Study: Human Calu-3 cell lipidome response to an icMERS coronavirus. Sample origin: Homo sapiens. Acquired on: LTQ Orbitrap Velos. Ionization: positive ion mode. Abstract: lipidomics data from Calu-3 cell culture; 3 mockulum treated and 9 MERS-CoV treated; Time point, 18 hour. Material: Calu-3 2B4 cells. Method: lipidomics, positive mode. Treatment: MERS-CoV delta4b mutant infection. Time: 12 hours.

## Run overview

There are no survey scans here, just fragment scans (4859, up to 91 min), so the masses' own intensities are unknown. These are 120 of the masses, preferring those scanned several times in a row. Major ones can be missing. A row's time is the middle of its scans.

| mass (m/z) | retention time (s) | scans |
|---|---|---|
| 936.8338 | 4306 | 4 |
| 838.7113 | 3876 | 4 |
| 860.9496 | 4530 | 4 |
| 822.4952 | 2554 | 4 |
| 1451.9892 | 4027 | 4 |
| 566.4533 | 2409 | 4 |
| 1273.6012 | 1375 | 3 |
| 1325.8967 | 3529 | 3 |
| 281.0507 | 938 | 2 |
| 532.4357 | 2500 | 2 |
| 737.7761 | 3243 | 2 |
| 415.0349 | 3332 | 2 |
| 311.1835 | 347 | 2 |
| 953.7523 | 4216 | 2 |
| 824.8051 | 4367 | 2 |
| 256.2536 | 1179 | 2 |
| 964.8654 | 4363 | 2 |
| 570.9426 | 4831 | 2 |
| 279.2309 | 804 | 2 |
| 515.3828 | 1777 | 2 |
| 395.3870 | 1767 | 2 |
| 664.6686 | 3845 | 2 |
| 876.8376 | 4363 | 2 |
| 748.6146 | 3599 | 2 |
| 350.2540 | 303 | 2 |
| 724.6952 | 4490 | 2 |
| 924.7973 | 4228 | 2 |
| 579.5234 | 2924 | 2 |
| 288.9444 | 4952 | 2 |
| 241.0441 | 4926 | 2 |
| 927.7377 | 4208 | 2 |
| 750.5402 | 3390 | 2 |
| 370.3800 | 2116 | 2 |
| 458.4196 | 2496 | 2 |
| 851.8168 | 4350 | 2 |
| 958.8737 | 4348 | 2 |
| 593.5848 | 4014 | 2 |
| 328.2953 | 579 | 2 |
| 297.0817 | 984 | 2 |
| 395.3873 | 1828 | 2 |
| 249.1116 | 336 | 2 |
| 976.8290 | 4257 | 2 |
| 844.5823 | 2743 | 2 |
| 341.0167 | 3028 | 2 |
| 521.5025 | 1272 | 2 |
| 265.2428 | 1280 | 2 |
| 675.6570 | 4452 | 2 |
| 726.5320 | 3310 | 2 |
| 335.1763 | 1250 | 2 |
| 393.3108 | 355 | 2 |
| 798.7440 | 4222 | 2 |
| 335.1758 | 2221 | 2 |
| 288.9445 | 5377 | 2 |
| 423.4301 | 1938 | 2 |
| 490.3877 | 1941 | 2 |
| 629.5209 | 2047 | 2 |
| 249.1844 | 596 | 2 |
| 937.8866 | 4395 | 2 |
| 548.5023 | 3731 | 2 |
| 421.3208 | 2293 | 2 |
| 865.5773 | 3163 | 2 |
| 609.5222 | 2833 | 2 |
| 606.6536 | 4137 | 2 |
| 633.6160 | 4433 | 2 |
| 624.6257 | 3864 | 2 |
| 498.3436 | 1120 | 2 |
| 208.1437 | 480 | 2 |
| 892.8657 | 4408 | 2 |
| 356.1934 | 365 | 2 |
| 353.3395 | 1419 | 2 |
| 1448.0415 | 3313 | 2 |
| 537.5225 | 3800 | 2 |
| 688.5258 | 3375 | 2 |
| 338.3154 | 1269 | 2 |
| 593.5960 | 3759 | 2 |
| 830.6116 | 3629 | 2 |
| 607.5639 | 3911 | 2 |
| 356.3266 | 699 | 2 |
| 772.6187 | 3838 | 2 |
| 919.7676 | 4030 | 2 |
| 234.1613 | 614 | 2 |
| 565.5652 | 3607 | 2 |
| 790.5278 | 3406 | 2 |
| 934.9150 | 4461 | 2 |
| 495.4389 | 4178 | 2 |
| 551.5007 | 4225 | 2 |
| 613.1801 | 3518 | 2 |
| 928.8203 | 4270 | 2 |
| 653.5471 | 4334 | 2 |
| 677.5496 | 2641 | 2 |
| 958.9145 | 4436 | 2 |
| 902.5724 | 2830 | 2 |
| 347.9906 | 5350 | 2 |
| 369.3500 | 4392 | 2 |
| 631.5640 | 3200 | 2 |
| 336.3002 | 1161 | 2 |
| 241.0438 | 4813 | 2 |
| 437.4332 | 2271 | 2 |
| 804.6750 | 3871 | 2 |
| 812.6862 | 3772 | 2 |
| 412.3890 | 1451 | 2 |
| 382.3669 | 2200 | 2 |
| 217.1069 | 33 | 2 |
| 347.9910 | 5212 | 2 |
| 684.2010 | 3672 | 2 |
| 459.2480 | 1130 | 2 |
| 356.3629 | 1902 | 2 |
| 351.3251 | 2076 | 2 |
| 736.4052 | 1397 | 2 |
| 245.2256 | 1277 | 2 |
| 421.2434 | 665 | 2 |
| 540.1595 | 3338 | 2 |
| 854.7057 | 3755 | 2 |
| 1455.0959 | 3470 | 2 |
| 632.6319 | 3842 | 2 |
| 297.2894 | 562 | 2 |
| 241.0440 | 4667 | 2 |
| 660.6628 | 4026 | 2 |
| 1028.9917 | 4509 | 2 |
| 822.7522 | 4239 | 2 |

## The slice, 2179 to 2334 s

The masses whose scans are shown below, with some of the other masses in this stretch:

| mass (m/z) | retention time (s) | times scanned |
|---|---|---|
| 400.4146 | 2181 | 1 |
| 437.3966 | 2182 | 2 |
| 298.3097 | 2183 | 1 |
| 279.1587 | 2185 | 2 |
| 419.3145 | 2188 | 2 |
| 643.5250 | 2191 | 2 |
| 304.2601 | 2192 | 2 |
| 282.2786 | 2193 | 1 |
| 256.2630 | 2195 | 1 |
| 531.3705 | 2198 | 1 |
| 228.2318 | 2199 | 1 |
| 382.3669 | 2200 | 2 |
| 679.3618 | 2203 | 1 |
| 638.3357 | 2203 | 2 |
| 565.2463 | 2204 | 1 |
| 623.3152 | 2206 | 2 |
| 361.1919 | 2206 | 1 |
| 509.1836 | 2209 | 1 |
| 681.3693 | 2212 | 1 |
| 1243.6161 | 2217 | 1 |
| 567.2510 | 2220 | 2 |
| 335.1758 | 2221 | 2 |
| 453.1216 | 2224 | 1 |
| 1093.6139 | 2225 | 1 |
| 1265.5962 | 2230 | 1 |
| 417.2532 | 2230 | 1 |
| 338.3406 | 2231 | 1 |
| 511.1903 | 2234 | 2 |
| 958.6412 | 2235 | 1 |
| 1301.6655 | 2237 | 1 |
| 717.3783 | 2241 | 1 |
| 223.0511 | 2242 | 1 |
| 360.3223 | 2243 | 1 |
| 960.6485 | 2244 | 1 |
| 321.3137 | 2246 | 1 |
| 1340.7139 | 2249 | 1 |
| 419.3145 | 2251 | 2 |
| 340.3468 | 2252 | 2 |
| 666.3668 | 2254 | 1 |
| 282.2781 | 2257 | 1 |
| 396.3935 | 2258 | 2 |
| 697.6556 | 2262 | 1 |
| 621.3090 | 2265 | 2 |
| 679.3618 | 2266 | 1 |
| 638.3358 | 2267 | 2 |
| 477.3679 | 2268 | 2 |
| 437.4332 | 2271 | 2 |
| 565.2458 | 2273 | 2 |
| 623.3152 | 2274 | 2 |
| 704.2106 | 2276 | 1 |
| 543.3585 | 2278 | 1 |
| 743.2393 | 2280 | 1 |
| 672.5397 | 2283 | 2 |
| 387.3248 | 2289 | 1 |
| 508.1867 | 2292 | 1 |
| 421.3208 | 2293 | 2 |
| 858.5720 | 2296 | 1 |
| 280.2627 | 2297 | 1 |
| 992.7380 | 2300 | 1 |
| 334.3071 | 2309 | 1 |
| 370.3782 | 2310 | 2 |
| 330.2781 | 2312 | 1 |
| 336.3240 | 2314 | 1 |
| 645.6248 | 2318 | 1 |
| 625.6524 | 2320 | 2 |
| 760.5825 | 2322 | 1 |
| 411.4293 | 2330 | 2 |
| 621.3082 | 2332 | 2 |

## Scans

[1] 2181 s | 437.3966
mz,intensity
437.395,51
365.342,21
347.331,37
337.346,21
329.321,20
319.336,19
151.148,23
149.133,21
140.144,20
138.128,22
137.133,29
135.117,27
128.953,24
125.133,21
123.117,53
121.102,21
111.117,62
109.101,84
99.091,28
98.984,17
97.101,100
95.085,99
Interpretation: Fragments with one fitting formula: 151.148 C11H19+, 149.133 C11H17+, 140.144 C9H18N+, 138.128 C9H16N+, 137.133 C10H17+, 135.117 C10H15+, 125.133 C9H17+, 123.117 C9H15+, 121.102 C9H13+, 111.117 C8H15+, 109.101 C8H13+, 99.091 C5H11N2+, 97.101 C7H13+, 95.085 C7H11+.

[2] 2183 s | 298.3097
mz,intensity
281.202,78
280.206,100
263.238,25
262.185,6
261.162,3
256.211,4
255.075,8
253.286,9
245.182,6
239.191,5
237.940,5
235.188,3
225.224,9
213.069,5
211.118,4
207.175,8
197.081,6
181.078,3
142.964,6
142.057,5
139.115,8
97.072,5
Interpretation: Best ion formula, uncertain: C19H40NO+. Much of the strong signal is not assigned to this ion.

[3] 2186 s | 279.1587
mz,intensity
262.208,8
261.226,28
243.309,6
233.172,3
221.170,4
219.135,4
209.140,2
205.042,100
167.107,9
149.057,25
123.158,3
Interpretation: Composition C16H23O4+; not identified further. This scan alone may not settle the call. Much of the strong signal is not assigned to this ion.

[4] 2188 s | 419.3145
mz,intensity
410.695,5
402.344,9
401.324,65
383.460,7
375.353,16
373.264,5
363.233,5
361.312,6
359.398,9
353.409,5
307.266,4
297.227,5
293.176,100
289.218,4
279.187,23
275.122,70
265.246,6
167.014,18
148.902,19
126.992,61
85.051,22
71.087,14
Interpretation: Best ion formula, uncertain: C26H43O4+. Much of the strong signal is not assigned to this ion.

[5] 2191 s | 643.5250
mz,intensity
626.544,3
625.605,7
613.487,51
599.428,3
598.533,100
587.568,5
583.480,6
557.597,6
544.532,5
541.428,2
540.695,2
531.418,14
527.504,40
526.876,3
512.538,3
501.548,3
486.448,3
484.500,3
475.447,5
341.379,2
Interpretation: Reads as inorganic or metal-containing ion. This scan alone may not settle the call.

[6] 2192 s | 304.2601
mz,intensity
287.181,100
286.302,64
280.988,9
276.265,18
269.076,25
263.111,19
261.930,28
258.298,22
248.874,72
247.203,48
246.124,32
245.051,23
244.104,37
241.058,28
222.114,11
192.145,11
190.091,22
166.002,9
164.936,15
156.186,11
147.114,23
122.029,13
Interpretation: Composition C18H35NNaO+; not identified further. This ion alone may not settle the call. Much of the strong signal is not assigned to this ion.

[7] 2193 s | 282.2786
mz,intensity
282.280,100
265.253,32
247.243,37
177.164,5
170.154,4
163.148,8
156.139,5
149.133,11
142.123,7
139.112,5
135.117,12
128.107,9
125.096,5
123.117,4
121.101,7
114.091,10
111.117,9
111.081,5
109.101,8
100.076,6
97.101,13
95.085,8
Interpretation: C18H35NO, seen as [M+H]+: FA 18:1 amide. Double-bond position and branching are not determined. (fatty acid amide).
Assigned peaks: 95.085 C7H11+; 97.101 C7H13+; 100.076 C5H10NO+; 109.101 C8H13+; 111.081 C7H11O+; 111.117 C8H15+; 114.091 C6H12NO+; 121.101 C9H13+; 123.117 C9H15+; 125.096 C8H13O+; 128.107 C7H14NO+; 135.117 C10H15+; 139.112 C9H15O+; 142.123 C8H16NO+; 149.133 C11H17+; 156.139 C9H18NO+; 170.154 C10H20NO+; 247.243 C18H31+; 265.253 C18H33O+; 282.280 C18H36NO+ (precursor)

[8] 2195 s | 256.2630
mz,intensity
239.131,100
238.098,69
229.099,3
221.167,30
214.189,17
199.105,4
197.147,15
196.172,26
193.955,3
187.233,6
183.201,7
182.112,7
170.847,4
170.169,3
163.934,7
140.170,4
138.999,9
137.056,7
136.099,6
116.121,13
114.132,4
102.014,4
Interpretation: Best ion formula, uncertain: C16H34NO+. Much of the strong signal is not assigned to this ion.

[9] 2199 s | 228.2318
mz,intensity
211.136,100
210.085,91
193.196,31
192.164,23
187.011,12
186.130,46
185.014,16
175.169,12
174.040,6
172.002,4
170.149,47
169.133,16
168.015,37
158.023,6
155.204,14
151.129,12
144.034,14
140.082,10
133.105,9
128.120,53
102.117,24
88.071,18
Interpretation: Best ion formula, uncertain: C14H30NO+. May be an in-source fragment. Much of the strong signal is not assigned to this ion.

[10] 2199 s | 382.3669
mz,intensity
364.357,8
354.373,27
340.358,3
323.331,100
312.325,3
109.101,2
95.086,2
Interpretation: C24H48NO2+; most likely C24H47NO2 as [M+H]+. No structure assigned.
Assigned peaks: 323.331 C22H43O+; 354.373 C23H48NO+; 364.357 C24H46NO+

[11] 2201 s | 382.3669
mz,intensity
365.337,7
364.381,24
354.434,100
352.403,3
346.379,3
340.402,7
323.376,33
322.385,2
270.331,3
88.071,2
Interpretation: Best ion formula, uncertain: C24H48NO2+. This scan alone may not settle the call. Much of the strong signal is not assigned to this ion.

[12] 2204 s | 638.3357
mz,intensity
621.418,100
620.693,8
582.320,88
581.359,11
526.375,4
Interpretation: Best ion formula, uncertain: C33H54NO7P2+. This ion alone may not settle the call. Much of the strong signal is not assigned to this ion.

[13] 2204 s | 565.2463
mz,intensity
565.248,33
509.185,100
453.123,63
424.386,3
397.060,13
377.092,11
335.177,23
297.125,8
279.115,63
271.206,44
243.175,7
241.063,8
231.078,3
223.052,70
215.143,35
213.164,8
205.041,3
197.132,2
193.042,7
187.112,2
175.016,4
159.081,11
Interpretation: Best ion formula, uncertain: C29H43O7P2+.
Assigned peaks: 159.081 C11H11O+; 213.164 C16H21+; 215.143 C15H19O+; 223.052 C11H12O3P+; 241.063 C11H14O4P+; 243.175 C17H23O+; 271.206 C19H27O+; 279.115 C15H20O3P+; 297.125 C15H22O4P+; 335.177 C19H28O3P+; 377.092 C15H23O7P2+; 397.060 C17H19O7P2+; 453.123 C21H27O7P2+; 509.185 C25H35O7P2+; 565.248 C29H43O7P2+ (precursor)

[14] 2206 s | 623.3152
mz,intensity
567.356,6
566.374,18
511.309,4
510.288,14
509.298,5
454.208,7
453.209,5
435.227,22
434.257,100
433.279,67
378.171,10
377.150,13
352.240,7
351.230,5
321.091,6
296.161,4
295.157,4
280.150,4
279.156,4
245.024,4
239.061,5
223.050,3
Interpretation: C33H51O7P2+; most likely C33H50O7P2 as [M+H]+. No structure assigned. The selected precursor is its M+2 isotope peak.

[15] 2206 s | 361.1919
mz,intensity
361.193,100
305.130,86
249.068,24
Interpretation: Best ion formula, uncertain: C21H30O3P+. Likely class: Benzene and substituted derivatives.
Assigned peaks: 249.068 C13H14O3P+; 305.130 C17H22O3P+; 361.193 C21H30O3P+ (precursor)
Structure candidates for C21H29O3P [M+H]+, most likely first: CC(C)(C)c1ccc(OP(C)(=O)Oc2ccc(C(C)(C)C)cc2)cc1 19%; CC(C)(C)c1ccccc1OP(C)(=O)Oc1ccccc1C(C)(C)C (in silico) 3%; not listed 78%

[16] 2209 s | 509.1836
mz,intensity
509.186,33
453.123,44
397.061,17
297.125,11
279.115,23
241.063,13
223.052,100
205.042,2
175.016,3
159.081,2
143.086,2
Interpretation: Reads as metal adduct ion.

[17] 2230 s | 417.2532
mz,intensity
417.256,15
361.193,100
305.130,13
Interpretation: C25H38O3P+; most likely C25H37O3P as [M+H]+. No structure assigned. Likely class: Benzene and substituted derivatives. This scan alone may not settle the call.
Assigned peaks: 305.130 C17H22O3P+; 361.193 C21H30O3P+; 417.256 C25H38O3P+ (precursor)
Structure candidates for C25H37O3P [M+H]+, most likely first: CC(C)(C)c1ccc(OP(C)(=O)Oc2ccc(C(C)(C)C)cc2C(C)(C)C)cc1 (in silico) 6%; Cc1ccc(OP(O)Oc2ccc(C(C)(C)C)cc2C(C)(C)C)c(C(C)(C)C)c1 4%; Cc1cc(C(C)(C)C)ccc1OP(O)Oc1ccc(C(C)(C)C)cc1C(C)(C)C 3%; not listed 87%

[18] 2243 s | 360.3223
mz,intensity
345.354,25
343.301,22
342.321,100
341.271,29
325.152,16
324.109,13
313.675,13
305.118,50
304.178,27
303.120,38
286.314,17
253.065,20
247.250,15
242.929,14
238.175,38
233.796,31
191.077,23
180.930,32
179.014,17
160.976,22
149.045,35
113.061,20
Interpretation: Composition C22H43NNaO+; not identified further. This ion alone may not settle the call.

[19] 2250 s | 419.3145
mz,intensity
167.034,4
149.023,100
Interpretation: C26H43O4+; most likely C26H42O4 as [M+H]+. No structure assigned. Likely class: Benzene and substituted derivatives.
Assigned peaks: 149.023 C8H5O3+

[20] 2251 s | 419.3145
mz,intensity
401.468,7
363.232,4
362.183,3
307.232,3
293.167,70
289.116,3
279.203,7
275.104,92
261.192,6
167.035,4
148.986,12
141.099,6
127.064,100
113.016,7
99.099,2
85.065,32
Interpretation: Composition C26H43O4+; not identified further. This scan alone may not settle the call. Much of the strong signal is not assigned to this ion.

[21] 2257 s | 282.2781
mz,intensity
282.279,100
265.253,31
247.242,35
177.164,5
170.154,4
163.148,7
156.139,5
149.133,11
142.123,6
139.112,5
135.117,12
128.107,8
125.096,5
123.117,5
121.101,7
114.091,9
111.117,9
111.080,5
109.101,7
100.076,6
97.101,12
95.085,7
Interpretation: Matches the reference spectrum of FA 18:1 amide: C18H35NO, ion [M+H]+. Double-bond position and branching are not determined. (fatty acid amide).
Assigned peaks: 95.085 C7H11+; 97.101 C7H13+; 100.076 C5H10NO+; 109.101 C8H13+; 111.080 C7H11O+; 111.117 C8H15+; 114.091 C6H12NO+; 121.101 C9H13+; 123.117 C9H15+; 125.096 C8H13O+; 128.107 C7H14NO+; 135.117 C10H15+; 139.112 C9H15O+; 142.123 C8H16NO+; 149.133 C11H17+; 156.139 C9H18NO+; 170.154 C10H20NO+; 247.242 C18H31+; 265.253 C18H33O+; 282.279 C18H36NO+ (precursor)

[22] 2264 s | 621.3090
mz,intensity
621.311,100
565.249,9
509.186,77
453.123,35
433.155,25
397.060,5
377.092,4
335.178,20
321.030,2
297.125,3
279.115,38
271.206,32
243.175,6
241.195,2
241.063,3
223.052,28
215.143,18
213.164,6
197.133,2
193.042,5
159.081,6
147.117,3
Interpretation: C33H51O7P2+; most likely C33H50O7P2 as [M+H]+. No structure assigned. Likely class: Benzene and substituted derivatives.
Assigned peaks: 159.081 C11H11O+; 213.164 C16H21+; 215.143 C15H19O+; 223.052 C11H12O3P+; 243.175 C17H23O+; 271.206 C19H27O+; 279.115 C15H20O3P+; 297.125 C15H22O4P+; 335.178 C19H28O3P+; 377.092 C15H23O7P2+; 397.060 C17H19O7P2+; 433.155 C19H31O7P2+; 453.123 C21H27O7P2+; 509.186 C25H35O7P2+; 565.249 C29H43O7P2+; 621.311 C33H51O7P2+ (precursor)

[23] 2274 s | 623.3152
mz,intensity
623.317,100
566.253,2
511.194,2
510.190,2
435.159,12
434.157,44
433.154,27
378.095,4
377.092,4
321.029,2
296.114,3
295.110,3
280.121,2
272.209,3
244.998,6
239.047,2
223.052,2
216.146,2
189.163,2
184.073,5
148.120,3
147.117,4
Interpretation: Best ion formula, uncertain: C33H51O7P2+. The selected precursor is its M+2 isotope peak.

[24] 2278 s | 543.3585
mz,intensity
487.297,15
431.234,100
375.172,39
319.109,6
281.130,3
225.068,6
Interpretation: C33H52O4P+; most likely C33H51O4P as [M+H]+. No structure assigned.
Assigned peaks: 225.068 C11H14O3P+; 319.109 C17H20O4P+; 375.172 C21H28O4P+; 431.234 C25H36O4P+; 487.297 C29H44O4P+
Structure candidates for C33H51O4P [M+H]+, most likely first: CCC(C)OP1(=O)Oc2c(cc(C(C)(C)C)cc2C(C)(C)C)Cc2cc(C(C)(C)C)cc(C(C)(C)C)c2O1 14%; not listed 86%

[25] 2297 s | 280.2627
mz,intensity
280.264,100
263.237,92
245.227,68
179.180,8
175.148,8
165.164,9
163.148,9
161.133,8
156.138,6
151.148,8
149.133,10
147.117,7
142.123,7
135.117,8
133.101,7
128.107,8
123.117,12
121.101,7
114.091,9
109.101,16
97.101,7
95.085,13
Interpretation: Composition C18H34NO+; not identified further. Likely class: Fatty Acyls.
Assigned peaks: 95.085 C7H11+; 97.101 C7H13+; 109.101 C8H13+; 114.091 C6H12NO+; 121.101 C9H13+; 123.117 C9H15+; 128.107 C7H14NO+; 133.101 C10H13+; 135.117 C10H15+; 142.123 C8H16NO+; 147.117 C11H15+; 149.133 C11H17+; 151.148 C11H19+; 156.138 C9H18NO+; 163.148 C12H19+; 165.164 C12H21+; 179.180 C13H23+; 245.227 C18H29+; 263.237 C18H31O+; 280.264 C18H34NO+ (precursor)

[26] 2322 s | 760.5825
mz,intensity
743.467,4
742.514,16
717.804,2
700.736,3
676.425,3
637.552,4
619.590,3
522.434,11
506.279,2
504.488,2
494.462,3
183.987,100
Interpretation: Best ion formula, uncertain: C42H83NO8P+.

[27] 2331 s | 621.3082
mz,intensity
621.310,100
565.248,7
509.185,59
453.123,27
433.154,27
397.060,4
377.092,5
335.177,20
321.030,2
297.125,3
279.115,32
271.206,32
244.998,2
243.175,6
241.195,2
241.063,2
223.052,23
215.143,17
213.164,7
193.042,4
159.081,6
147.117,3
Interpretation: C33H51O7P2+; most likely C33H50O7P2 as [M+H]+. No structure assigned. Likely class: Benzene and substituted derivatives.
Assigned peaks: 147.117 C11H15+; 159.081 C11H11O+; 213.164 C16H21+; 215.143 C15H19O+; 223.052 C11H12O3P+; 241.195 C18H25+; 243.175 C17H23O+; 271.206 C19H27O+; 279.115 C15H20O3P+; 297.125 C15H22O4P+; 335.177 C19H28O3P+; 377.092 C15H23O7P2+; 397.060 C17H19O7P2+; 433.154 C19H31O7P2+; 453.123 C21H27O7P2+; 509.185 C25H35O7P2+; 565.248 C29H43O7P2+; 621.310 C33H51O7P2+ (precursor)

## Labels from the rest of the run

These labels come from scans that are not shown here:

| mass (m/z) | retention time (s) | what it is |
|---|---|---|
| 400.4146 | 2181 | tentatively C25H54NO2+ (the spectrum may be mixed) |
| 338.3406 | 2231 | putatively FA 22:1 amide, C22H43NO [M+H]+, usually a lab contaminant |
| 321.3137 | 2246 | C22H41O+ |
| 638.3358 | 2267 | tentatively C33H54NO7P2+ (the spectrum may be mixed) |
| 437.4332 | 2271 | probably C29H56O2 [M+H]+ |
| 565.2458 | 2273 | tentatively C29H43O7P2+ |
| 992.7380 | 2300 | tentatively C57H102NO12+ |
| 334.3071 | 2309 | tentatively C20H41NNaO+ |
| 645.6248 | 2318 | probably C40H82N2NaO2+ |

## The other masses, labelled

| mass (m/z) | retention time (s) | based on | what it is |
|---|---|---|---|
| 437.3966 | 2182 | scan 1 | unassigned |
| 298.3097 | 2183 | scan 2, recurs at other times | tentatively C19H40NO+ (the spectrum may be mixed) (perhaps background, or a peak's tail) |
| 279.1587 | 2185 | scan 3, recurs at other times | probably C16H23O4+ (the spectrum may be mixed) (perhaps background, or a peak's tail) |
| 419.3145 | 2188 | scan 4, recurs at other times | tentatively C26H43O4+ (the spectrum may be mixed) (perhaps background, or a peak's tail) |
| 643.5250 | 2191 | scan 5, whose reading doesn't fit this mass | unassigned |
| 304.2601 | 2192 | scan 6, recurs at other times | probably C18H35NNaO+ (the spectrum may be mixed) (perhaps background, or a peak's tail) |
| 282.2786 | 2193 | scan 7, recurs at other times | putatively FA 18:1 amide, C18H35NO [M+H]+, usually a lab contaminant (perhaps background, or a peak's tail) |
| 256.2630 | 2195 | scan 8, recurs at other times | tentatively C16H34NO+ (the spectrum may be mixed) (perhaps background, or a peak's tail) |
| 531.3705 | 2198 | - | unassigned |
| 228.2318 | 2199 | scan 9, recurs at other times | tentatively C14H30NO+ (the spectrum may be mixed) (perhaps background, or a peak's tail) |
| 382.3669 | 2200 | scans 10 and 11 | probably C24H47NO2 [M+H]+ |
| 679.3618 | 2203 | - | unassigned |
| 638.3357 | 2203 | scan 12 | tentatively C33H54NO7P2+ (the spectrum may be mixed) |
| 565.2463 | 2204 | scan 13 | tentatively C29H43O7P2+ |
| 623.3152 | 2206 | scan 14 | perhaps an isotope peak of C33H51O7P2+ |
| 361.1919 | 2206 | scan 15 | tentatively C21H30O3P+ |
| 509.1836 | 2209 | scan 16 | probably a metal adduct ion |
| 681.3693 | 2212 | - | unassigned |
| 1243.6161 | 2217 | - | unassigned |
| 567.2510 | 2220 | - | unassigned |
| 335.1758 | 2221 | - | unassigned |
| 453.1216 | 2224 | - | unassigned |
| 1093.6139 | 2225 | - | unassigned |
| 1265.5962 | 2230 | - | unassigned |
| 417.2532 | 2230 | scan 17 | probably C25H37O3P [M+H]+ |
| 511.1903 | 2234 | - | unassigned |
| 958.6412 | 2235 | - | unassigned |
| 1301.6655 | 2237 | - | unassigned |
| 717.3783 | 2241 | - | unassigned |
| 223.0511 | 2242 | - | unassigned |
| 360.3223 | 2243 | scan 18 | probably C22H43NNaO+ |
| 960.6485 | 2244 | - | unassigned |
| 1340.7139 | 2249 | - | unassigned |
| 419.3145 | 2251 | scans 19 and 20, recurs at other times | probably C26H42O4 [M+H]+ (perhaps background, or a peak's tail) |
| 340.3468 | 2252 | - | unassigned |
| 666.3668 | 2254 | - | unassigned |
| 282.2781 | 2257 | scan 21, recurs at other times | putatively FA 18:1 amide, C18H35NO [M+H]+, usually a lab contaminant (perhaps background, or a peak's tail) |
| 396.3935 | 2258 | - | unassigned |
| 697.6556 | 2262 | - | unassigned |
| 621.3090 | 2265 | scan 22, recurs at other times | probably C33H50O7P2 [M+H]+ (perhaps background, or a peak's tail) |
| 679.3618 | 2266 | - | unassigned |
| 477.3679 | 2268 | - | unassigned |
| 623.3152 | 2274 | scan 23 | perhaps an isotope peak of C33H51O7P2+ |
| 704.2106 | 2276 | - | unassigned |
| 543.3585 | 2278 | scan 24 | probably C33H51O4P [M+H]+ |
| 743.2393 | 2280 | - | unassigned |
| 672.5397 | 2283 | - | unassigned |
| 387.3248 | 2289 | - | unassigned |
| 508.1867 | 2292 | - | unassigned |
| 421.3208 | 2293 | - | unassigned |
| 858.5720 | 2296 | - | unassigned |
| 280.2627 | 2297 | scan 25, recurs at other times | C18H34NO+ (perhaps background, or a peak's tail) |
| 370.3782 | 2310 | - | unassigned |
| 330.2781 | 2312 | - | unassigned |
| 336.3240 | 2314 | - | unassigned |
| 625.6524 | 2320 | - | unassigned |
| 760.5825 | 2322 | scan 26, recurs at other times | tentatively C42H83NO8P+ (perhaps background, or a peak's tail) |
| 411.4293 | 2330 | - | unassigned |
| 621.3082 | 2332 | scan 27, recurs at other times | probably C33H50O7P2 [M+H]+ (perhaps background, or a peak's tail) |